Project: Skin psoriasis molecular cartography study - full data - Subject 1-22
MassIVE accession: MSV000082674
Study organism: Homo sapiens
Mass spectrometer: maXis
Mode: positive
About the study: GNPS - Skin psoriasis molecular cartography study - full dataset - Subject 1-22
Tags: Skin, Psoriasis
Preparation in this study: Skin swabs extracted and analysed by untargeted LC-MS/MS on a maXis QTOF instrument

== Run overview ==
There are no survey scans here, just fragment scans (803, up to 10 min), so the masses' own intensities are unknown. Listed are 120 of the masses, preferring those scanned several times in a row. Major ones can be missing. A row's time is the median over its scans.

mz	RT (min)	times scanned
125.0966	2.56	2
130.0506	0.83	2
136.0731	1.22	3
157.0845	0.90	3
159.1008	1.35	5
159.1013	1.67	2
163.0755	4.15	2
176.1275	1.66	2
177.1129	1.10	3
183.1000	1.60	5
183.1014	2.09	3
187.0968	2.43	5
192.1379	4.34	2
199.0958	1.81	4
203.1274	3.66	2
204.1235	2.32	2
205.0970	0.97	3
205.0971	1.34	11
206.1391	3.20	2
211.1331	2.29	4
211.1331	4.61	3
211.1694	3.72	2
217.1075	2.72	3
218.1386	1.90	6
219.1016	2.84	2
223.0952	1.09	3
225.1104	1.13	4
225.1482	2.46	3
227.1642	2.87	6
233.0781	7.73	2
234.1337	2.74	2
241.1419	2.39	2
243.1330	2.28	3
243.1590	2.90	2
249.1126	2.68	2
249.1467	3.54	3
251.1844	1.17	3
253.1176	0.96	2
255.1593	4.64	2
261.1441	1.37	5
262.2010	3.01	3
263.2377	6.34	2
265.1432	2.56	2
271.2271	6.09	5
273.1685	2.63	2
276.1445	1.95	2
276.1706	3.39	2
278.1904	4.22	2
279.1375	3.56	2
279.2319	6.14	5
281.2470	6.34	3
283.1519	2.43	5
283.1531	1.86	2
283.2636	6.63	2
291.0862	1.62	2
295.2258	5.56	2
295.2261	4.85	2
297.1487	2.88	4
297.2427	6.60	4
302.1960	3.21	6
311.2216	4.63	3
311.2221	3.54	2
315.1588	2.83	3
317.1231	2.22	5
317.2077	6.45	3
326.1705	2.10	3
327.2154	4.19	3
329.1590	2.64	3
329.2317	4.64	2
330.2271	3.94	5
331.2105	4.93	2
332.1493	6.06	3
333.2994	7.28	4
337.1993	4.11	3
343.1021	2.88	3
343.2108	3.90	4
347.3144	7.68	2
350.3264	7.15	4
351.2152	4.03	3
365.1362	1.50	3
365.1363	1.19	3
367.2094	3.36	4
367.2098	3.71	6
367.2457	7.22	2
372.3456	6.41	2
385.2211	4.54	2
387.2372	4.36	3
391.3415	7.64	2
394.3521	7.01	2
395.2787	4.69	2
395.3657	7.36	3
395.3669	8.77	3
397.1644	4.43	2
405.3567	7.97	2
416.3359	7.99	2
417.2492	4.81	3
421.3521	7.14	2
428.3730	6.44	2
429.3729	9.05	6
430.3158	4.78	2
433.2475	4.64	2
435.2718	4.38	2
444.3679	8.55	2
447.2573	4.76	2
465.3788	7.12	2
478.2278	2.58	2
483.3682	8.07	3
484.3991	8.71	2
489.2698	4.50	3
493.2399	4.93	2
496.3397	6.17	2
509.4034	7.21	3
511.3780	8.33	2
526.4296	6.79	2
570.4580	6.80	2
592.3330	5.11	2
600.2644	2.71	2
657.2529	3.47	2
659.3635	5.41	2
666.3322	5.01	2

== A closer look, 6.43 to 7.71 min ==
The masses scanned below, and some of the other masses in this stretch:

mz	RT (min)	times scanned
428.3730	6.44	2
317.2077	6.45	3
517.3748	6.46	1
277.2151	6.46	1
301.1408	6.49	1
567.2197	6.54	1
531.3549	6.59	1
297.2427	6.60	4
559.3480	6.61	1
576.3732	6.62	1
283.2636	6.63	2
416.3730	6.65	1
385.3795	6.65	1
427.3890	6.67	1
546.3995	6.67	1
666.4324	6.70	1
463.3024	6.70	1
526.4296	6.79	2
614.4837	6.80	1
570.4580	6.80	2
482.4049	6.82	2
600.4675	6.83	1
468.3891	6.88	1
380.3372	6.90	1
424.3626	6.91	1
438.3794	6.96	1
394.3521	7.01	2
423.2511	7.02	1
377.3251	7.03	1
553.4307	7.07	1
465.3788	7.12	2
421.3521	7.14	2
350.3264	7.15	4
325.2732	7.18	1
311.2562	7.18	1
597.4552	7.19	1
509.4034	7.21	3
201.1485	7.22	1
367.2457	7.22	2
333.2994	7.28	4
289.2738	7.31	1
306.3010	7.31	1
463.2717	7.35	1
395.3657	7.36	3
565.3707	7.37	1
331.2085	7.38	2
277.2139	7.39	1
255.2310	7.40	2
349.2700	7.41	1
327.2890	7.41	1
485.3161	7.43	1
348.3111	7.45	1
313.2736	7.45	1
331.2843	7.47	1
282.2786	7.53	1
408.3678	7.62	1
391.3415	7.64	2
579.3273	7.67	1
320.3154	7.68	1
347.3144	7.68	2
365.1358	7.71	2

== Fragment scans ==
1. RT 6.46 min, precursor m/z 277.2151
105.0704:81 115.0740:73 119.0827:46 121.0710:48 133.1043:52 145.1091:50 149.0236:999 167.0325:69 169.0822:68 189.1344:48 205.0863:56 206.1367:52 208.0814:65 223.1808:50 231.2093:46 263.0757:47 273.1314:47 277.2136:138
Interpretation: Tentative composition C18H29O2+. This scan alone may not settle the call. Some main peaks are unassigned, so the spectrum may be mixed.

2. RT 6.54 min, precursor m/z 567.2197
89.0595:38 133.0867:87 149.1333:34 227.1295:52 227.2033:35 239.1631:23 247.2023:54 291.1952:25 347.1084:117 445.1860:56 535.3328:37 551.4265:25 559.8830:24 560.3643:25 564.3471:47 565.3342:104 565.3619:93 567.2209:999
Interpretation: Tentative composition C29H36NaO10+.

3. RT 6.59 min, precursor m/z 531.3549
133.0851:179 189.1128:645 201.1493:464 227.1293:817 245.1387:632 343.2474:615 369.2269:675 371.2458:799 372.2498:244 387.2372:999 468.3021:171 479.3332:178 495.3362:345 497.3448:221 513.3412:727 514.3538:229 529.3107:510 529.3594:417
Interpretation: Tentative composition C28H51O9+.
Peak assignments:
133.0851 = C6H13O3+
189.1128 = C9H17O4+
201.1493 = C11H21O3+
227.1293 = C12H19O4+
245.1387 = C12H21O5+
343.2474 = C19H35O5+ loss of C9H16O4
369.2269 = C20H33O6+ loss of C8H18O3
387.2372 = C20H35O7+ loss of C8H16O2
513.3412 = C28H49O8+ loss of H2O
514.3538 = C28H50O8+•

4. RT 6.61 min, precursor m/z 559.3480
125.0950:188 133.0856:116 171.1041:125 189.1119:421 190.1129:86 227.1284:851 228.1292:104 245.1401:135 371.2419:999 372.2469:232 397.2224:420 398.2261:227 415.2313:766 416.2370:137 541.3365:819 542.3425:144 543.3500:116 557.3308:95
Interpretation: Tentative composition C29H51O10+.
Peak assignments:
125.0950 = C8H13O+
133.0856 = C6H13O3+
189.1119 = C9H17O4+
227.1284 = C12H19O4+
245.1401 = C12H21O5+
371.2419 = C20H35O6+ loss of C9H16O4
397.2224 = C21H33O7+ loss of C8H18O3
415.2313 = C21H35O8+ loss of C8H16O2
541.3365 = C29H49O9+ loss of H2O

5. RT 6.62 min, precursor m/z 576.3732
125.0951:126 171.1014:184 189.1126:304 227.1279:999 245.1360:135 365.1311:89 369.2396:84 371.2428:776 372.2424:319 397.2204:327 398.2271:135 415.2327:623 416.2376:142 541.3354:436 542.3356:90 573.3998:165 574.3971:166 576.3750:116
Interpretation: Tentative composition C29H54NO10+.
Peak assignments:
125.0951 = C8H13O+
171.1014 = C9H15O3+
189.1126 = C9H17O4+
227.1279 = C12H19O4+
371.2428 = C20H35O6+
398.2271 = C21H34O7+•
415.2327 = C21H35O8+ loss of C8H19NO2
541.3354 = C29H49O9+ loss of H2O + NH3
542.3356 = C28H48NO9+
576.3750 = C29H54NO10+ (precursor)

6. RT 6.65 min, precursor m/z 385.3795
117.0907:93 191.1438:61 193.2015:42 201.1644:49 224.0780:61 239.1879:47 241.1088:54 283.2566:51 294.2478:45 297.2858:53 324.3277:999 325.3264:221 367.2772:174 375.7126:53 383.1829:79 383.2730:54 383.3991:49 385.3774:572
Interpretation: Tentative composition C23H49N2O2+. This scan alone may not settle the call.
Candidates for C23H48N2O2 [M+H]+, with the chance of each:
0.31 N,N-dimethyl-3-(octadecanoylamino)propan-1-amine oxide, CCCCCCCCCCCCCCCCCC(=O)NCCC[N+](C)(C)[O-]
0.69 none of these
Peak assignments:
117.0907 = C6H13O2+
191.1438 = C13H19O+
201.1644 = C15H21+
324.3277 = C21H42NO+ loss of C2H7NO
385.3774 = C23H49N2O2+ (precursor)

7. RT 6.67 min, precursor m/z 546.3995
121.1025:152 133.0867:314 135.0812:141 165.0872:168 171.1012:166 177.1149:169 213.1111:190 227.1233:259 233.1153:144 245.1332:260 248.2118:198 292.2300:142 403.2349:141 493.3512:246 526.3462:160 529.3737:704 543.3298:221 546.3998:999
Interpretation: Tentative composition C29H56NO8+.
Peak assignments:
135.0812 = C9H11O+
171.1012 = C9H15O3+
213.1111 = C11H17O4+
233.1153 = C14H17O3+
245.1332 = C19H17+
248.2118 = C17H28O+•
403.2349 = C20H35O8+ loss of C9H21N
493.3512 = C29H49O6+ loss of 2 H2O + NH3
529.3737 = C29H53O8+ loss of NH3
546.3998 = C29H56NO8+ (precursor)

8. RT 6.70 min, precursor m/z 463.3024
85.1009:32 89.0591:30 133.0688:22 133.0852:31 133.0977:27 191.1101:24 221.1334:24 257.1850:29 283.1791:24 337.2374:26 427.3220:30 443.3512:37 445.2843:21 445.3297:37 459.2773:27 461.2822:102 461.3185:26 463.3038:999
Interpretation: Ion formula C25H44NaO6+; adduct and structure open. This ion alone may not settle the call.

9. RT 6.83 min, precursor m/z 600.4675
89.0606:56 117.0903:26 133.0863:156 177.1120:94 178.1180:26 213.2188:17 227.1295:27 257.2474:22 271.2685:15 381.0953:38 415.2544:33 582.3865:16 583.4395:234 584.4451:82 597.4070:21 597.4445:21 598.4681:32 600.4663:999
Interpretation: [M+NH4]+ of C30H62O10; a weak lead is Polidocanol, CCCCCCCCCCCCOCCOCCOCCOCCOCCOCCOCCOCCOCCO or something close to it. Likely class: Organooxygen compounds.
Peak assignments:
89.0606 = C4H9O2+
117.0903 = C6H13O2+
133.0863 = C6H13O3+
177.1120 = C8H17O4+
227.1295 = C15H17NO+•
257.2474 = C16H33O2+
415.2544 = C18H39O10+ loss of C12H27N
583.4395 = C30H63O10+ loss of NH3
600.4663 = C30H66NO10+ (precursor)

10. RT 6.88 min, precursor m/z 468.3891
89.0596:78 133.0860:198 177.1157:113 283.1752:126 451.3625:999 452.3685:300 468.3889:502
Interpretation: [M+NH4]+ of C24H50O7; a weak lead is Hexaethylene glycol monododecyl ether, CCCCCCCCCCCCOCCOCCOCCOCCOCCOCCO or something close to it. Likely class: Organooxygen compounds.
Peak assignments:
177.1157 = C11H15NO+•
283.1752 = C12H27O7+ loss of C12H27N
451.3625 = C24H51O7+ loss of NH3
468.3889 = C24H54NO7+ (precursor)

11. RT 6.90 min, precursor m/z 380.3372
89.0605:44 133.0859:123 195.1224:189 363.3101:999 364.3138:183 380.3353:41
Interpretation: Likely 3,6,9,12-Tetraoxatetracosan-1-ol, CCCCCCCCCCCCOCCOCCOCCOCCO or a close isomer (C20H42O5, [M+NH4]+). Likely class: Organooxygen compounds.
Peak assignments:
195.1224 = C8H19O5+ loss of C12H27N
363.3101 = C20H43O5+ loss of NH3

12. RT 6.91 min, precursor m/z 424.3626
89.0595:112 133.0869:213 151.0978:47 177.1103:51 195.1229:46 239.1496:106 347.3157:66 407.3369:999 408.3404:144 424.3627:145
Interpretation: Likely Laureth-5, CCCCCCCCCCCCOCCOCCOCCOCCOCCO or a close isomer (C22H46O6, [M+NH4]+). This scan alone may not settle the call.
Peak assignments:
195.1229 = C8H19O5+
239.1496 = C10H23O6+ loss of C12H27N
347.3157 = C20H43O4+ loss of C2H7NO2
407.3369 = C22H47O6+ loss of NH3
424.3627 = C22H50NO6+ (precursor)

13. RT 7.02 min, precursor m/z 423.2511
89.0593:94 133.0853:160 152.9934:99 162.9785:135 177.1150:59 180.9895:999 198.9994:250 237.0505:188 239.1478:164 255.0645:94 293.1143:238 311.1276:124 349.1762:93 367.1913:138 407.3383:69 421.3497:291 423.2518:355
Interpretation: Likely dibutyl 2-dibutoxyphosphorylbutanedioate, CCCCOC(=O)CC(C(=O)OCCCC)P(=O)(OCCCC)OCCCC (C20H39O7P, [M+H]+).
Candidates for C20H39O7P [M+H]+, with the chance of each:
0.74 dibutyl 2-dibutoxyphosphorylbutanedioate, CCCCOC(=O)CC(C(=O)OCCCC)P(=O)(OCCCC)OCCCC
0.26 none of these
Peak assignments:
89.0593 = C4H9O2+
133.0853 = C6H13O3+
162.9785 = C4H4O5P+
180.9895 = C4H6O6P+
198.9994 = C4H8O7P+
237.0505 = C8H14O6P+ loss of C12H26O
255.0645 = C8H16O7P+ loss of C12H24
293.1143 = C12H22O6P+ loss of C8H18O
311.1276 = C12H24O7P+ loss of C8H16
349.1762 = C16H30O6P+ loss of C4H10O
423.2518 = C20H40O7P+ (precursor)

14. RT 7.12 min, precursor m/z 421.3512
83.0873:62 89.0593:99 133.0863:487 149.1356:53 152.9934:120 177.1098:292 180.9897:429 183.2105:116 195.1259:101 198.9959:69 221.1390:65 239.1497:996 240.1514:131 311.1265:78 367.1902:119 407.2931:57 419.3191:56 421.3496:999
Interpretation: Tentative composition C23H49O6+.
Peak assignments:
183.2105 = C13H27+
239.1497 = C10H23O6+ loss of C13H26
421.3496 = C23H49O6+ (precursor)

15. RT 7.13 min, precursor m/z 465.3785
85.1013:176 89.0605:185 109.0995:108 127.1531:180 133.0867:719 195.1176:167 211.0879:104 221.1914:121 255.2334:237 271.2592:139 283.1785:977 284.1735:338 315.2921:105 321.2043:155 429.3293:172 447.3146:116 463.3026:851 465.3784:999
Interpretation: Tentative composition C25H53O7+. This scan alone may not settle the call.

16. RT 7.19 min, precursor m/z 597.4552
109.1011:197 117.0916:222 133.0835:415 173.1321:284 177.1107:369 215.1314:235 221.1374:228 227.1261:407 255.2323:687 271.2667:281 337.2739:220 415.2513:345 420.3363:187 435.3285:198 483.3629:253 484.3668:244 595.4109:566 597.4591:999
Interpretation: Tentative composition C31H65O10+. This scan alone may not settle the call.

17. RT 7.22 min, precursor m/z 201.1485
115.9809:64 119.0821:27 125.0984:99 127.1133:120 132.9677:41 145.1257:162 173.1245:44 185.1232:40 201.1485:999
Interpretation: Tentative composition C11H21O3+.

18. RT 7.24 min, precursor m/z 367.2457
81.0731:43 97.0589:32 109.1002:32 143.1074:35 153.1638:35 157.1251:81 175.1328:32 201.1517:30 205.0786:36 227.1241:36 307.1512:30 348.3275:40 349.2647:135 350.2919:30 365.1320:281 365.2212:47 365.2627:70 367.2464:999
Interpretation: Low-mass fragments fit 153.1638 C11H21+, 143.1074 C8H15O2+.

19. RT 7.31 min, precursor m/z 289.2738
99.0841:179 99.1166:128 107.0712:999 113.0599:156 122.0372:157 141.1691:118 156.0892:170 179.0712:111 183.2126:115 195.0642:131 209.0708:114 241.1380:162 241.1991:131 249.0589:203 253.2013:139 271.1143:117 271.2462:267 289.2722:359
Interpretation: Tentative composition C17H37O3+. This scan alone may not settle the call.

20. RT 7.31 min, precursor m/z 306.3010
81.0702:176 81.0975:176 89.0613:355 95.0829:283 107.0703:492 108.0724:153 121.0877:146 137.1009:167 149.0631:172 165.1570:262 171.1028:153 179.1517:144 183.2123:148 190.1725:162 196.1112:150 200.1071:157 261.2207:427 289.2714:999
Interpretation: Tentative composition C17H40NO3+. This scan alone may not settle the call.

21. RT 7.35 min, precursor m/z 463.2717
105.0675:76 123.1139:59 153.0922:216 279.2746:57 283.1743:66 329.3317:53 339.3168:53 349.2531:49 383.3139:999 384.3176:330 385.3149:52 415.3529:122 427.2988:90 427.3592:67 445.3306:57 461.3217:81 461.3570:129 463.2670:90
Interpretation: Tentative composition C21H44NaO7S+. This scan alone may not settle the call.
Candidates for C21H44O7S [M+Na]+, with the chance of each:
0.24 2-[2-(2-pentadecoxyethoxy)ethoxy]ethyl hydrogen sulfate, CCCCCCCCCCCCCCCOCCOCCOCCOS(=O)(=O)O
0.76 none of these
Peak assignments:
283.1743 = C12H27O7+ loss of C9H17NaS
383.3139 = C21H44NaO4+ loss of SO3
463.2670 = C21H44NaO7S+ (precursor)

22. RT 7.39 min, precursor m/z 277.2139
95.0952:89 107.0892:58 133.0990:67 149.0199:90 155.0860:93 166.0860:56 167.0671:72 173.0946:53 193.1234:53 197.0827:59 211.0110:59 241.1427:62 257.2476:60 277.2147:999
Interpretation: Ion formula C16H30NaO2+; adduct and structure open. This ion alone may not settle the call.

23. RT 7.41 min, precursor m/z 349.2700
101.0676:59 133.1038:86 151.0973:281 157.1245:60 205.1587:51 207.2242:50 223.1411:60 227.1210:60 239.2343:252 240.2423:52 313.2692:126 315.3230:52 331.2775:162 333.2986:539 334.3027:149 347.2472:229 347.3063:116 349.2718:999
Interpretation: Ion formula C20H38NaO3+; adduct and structure open. This ion alone may not settle the call.

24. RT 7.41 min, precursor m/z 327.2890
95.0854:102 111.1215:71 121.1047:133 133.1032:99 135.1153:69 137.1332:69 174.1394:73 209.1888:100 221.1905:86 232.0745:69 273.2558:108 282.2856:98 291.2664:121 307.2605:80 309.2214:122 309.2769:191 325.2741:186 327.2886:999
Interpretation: Ion formula C20H39O3+; adduct and structure open.

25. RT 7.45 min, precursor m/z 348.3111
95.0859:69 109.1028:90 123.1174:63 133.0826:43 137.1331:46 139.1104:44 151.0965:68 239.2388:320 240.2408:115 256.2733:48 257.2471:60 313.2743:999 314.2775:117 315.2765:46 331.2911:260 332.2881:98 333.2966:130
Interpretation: Ion formula C19H42NO4+; adduct and structure open. This scan alone may not settle the call.
Peak assignments:
95.0859 = C7H11+
123.1174 = C9H15+
137.1331 = C10H17+
151.0965 = C6H15O4+ loss of C13H27N
257.2471 = C16H33O2+ loss of C3H9NO2
313.2743 = C19H37O3+ loss of H2O + NH3

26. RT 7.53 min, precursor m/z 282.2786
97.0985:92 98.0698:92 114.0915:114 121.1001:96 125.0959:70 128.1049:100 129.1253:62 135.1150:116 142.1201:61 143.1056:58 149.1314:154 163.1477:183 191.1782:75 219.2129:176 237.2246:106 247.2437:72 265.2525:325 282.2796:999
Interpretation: C18H36NO+; most likely C18H35NO as [M+H]+. No structure assigned.

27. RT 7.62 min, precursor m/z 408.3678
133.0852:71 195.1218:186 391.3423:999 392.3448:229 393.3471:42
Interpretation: [M+NH4]+ of C22H46O5; a weak lead is 2-[2-[2-(2-tetradecoxyethoxy)ethoxy]ethoxy]ethanol, CCCCCCCCCCCCCCOCCOCCOCCOCCO or something close to it. Likely class: Organooxygen compounds.
Peak assignments:
195.1218 = C8H19O5+
391.3423 = C22H47O5+ loss of NH3

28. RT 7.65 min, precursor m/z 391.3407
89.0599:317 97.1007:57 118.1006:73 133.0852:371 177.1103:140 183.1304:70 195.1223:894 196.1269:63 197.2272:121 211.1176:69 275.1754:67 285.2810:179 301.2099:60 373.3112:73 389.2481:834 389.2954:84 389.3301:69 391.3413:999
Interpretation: Appears at about the same time as scan 27, and the two masses fit one molecule, C22H46O5, as [M+NH4]+ there and [M+H]+ here. So this ion is probably C22H47O5+.
Candidates for C22H46O5 [M+H]+, with the chance of each:
0.38 2-[2-[2-(2-tetradecoxyethoxy)ethoxy]ethoxy]ethanol, CCCCCCCCCCCCCCOCCOCCOCCOCCO
0.08 2-[2-[2-(2-tetradecan-6-yloxyethoxy)ethoxy]ethoxy]ethanol, CCCCCCCCC(CCCCC)OCCOCCOCCOCCO
0.06 2-[2-[2-(2-tetradecan-7-yloxyethoxy)ethoxy]ethoxy]ethanol, CCCCCCCC(CCCCCC)OCCOCCOCCOCCO
0.04 1-[2-[2-[2-(2-heptoxyethoxy)ethoxy]ethoxy]ethoxy]heptane, CCCCCCCOCCOCCOCCOCCOCCCCCCC
0.04 1-[2-[2-[2-(2-hexoxyethoxy)ethoxy]ethoxy]ethoxy]octane, CCCCCCCCOCCOCCOCCOCCOCCCCCC
0.40 none of these
Peak assignments:
97.1007 = C7H13+
195.1223 = C8H19O5+ loss of C14H28
197.2272 = C14H29+ loss of C8H18O5
391.3413 = C22H47O5+ (precursor)

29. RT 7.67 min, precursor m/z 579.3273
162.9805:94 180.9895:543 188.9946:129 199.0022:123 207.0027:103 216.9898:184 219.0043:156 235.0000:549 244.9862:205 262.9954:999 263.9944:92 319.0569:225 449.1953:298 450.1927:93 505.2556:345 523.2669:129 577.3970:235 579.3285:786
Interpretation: Tentative composition C28H52O10P+.
Peak assignments:
180.9895 = C4H6O6P+
188.9946 = C6H6O5P+
216.9898 = C7H6O6P+
219.0043 = C7H8O6P+
235.0000 = C7H8O7P+
244.9862 = C8H6O7P+
449.1953 = C20H34O9P+ loss of C8H18O
505.2556 = C24H42O9P+ loss of C4H10O
523.2669 = C24H44O10P+ loss of C4H8
579.3285 = C28H52O10P+ (precursor)

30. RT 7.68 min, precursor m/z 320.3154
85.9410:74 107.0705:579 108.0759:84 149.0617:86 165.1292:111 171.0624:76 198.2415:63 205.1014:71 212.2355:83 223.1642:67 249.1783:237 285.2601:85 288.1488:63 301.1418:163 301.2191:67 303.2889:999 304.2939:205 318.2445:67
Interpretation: Tentative composition C18H42NO3+.
Candidates for C18H38O3 [M+NH4]+, with the chance of each:
0.21 2-(2-tetradecoxyethoxy)ethanol, CCCCCCCCCCCCCCOCCOCCO
0.79 none of these
Peak assignments:
107.0705 = C4H11O3+
303.2889 = C18H39O3+ loss of NH3

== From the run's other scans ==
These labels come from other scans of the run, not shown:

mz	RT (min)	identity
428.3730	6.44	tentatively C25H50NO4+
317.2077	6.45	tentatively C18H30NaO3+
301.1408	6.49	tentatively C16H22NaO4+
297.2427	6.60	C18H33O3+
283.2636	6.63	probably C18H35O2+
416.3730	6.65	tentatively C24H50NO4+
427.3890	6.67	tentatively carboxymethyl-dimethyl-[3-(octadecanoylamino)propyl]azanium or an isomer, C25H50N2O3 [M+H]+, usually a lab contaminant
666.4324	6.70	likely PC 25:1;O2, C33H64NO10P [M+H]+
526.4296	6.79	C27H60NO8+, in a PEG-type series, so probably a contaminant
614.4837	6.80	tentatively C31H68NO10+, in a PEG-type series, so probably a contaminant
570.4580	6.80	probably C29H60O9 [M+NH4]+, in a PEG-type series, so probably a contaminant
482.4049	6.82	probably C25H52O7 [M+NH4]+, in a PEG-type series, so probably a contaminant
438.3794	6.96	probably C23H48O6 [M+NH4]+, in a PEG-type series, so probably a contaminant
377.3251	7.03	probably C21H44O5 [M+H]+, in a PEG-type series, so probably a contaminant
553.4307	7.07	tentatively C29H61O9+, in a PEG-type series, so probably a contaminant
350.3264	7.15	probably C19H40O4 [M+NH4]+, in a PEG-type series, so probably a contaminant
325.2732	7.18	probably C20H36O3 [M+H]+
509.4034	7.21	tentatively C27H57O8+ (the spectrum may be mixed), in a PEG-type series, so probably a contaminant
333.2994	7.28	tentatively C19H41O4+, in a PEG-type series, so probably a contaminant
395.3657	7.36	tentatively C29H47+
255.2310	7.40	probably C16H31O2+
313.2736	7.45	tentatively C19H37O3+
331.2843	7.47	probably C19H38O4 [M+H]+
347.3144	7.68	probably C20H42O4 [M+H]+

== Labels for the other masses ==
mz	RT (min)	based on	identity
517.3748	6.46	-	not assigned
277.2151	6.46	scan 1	tentatively C18H29O2+ (the spectrum may be mixed)
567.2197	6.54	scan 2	tentatively C29H36NaO10+
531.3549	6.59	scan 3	tentatively C28H51O9+
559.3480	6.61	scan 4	tentatively C29H51O10+
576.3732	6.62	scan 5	tentatively C29H54NO10+
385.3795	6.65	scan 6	tentatively C23H49N2O2+
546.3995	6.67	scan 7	tentatively C29H56NO8+
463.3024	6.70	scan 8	probably C25H44NaO6+
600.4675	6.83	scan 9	tentatively Polidocanol or an isomer, C30H62O10 [M+NH4]+, usually a lab contaminant
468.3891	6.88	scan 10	tentatively Hexaethylene glycol monododecyl ether or an isomer, C24H50O7 [M+NH4]+, usually a lab contaminant
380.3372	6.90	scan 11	likely 3,6,9,12-Tetraoxatetracosan-1-ol or an isomer, C20H42O5 [M+NH4]+, usually a lab contaminant
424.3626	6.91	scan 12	likely Laureth-5 or an isomer, C22H46O6 [M+NH4]+, usually a lab contaminant
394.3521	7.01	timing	probably [M+NH4]+ of the molecule that gives 377.3251 (C21H44O5), in a PEG-type series, so probably a contaminant
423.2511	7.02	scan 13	likely dibutyl 2-dibutoxyphosphorylbutanedioate, C20H39O7P [M+H]+, usually a lab contaminant
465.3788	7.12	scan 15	tentatively C25H53O7+, in a PEG-type series, so probably a contaminant
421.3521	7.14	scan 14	tentatively C23H49O6+, in a PEG-type series, so probably a contaminant
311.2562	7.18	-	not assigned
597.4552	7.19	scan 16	tentatively C31H65O10+, in a PEG-type series, so probably a contaminant
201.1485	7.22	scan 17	tentatively C11H21O3+
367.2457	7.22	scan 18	not assigned
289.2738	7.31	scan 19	tentatively C17H37O3+, in a PEG-type series, so probably a contaminant
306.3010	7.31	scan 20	tentatively C17H40NO3+, in a PEG-type series, so probably a contaminant
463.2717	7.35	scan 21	tentatively C21H44NaO7S+
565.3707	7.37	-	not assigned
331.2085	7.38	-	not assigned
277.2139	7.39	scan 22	probably C16H30NaO2+
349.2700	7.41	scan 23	probably C20H38NaO3+
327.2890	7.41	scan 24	probably C20H39O3+
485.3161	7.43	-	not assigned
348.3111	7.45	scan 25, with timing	probably [M+NH4]+ of the molecule that gives 331.2843 (C19H38O4)
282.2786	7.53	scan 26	probably C18H35NO [M+H]+
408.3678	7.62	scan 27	tentatively 2-[2-[2-(2-tetradecoxyethoxy)ethoxy]ethoxy]ethanol or an isomer, C22H46O5 [M+NH4]+, usually a lab contaminant
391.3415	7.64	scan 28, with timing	probably [M+H]+ of the molecule that gives 408.3678 (C22H46O5), usually a lab contaminant
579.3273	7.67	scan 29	tentatively C28H52O10P+
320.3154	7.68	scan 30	tentatively C18H42NO3+
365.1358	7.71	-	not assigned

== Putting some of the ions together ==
- At 7.03 min, 2 masses probably come from one molecule, C21H44O5, in a PEG-type series, so probably a contaminant: 377.3251 [M+H]+ and 394.3521 [M+NH4]+.
- At 7.47 min, 2 masses probably come from one molecule, C19H38O4: 331.2843 [M+H]+ and 348.3111 [M+NH4]+.
- At 7.62 min, 2 masses probably come from one molecule, tentatively 2-[2-[2-(2-tetradecoxyethoxy)ethoxy]ethoxy]ethanol or an isomer (C22H46O5), usually a lab contaminant: 408.3678 [M+NH4]+ and 391.3415 [M+H]+.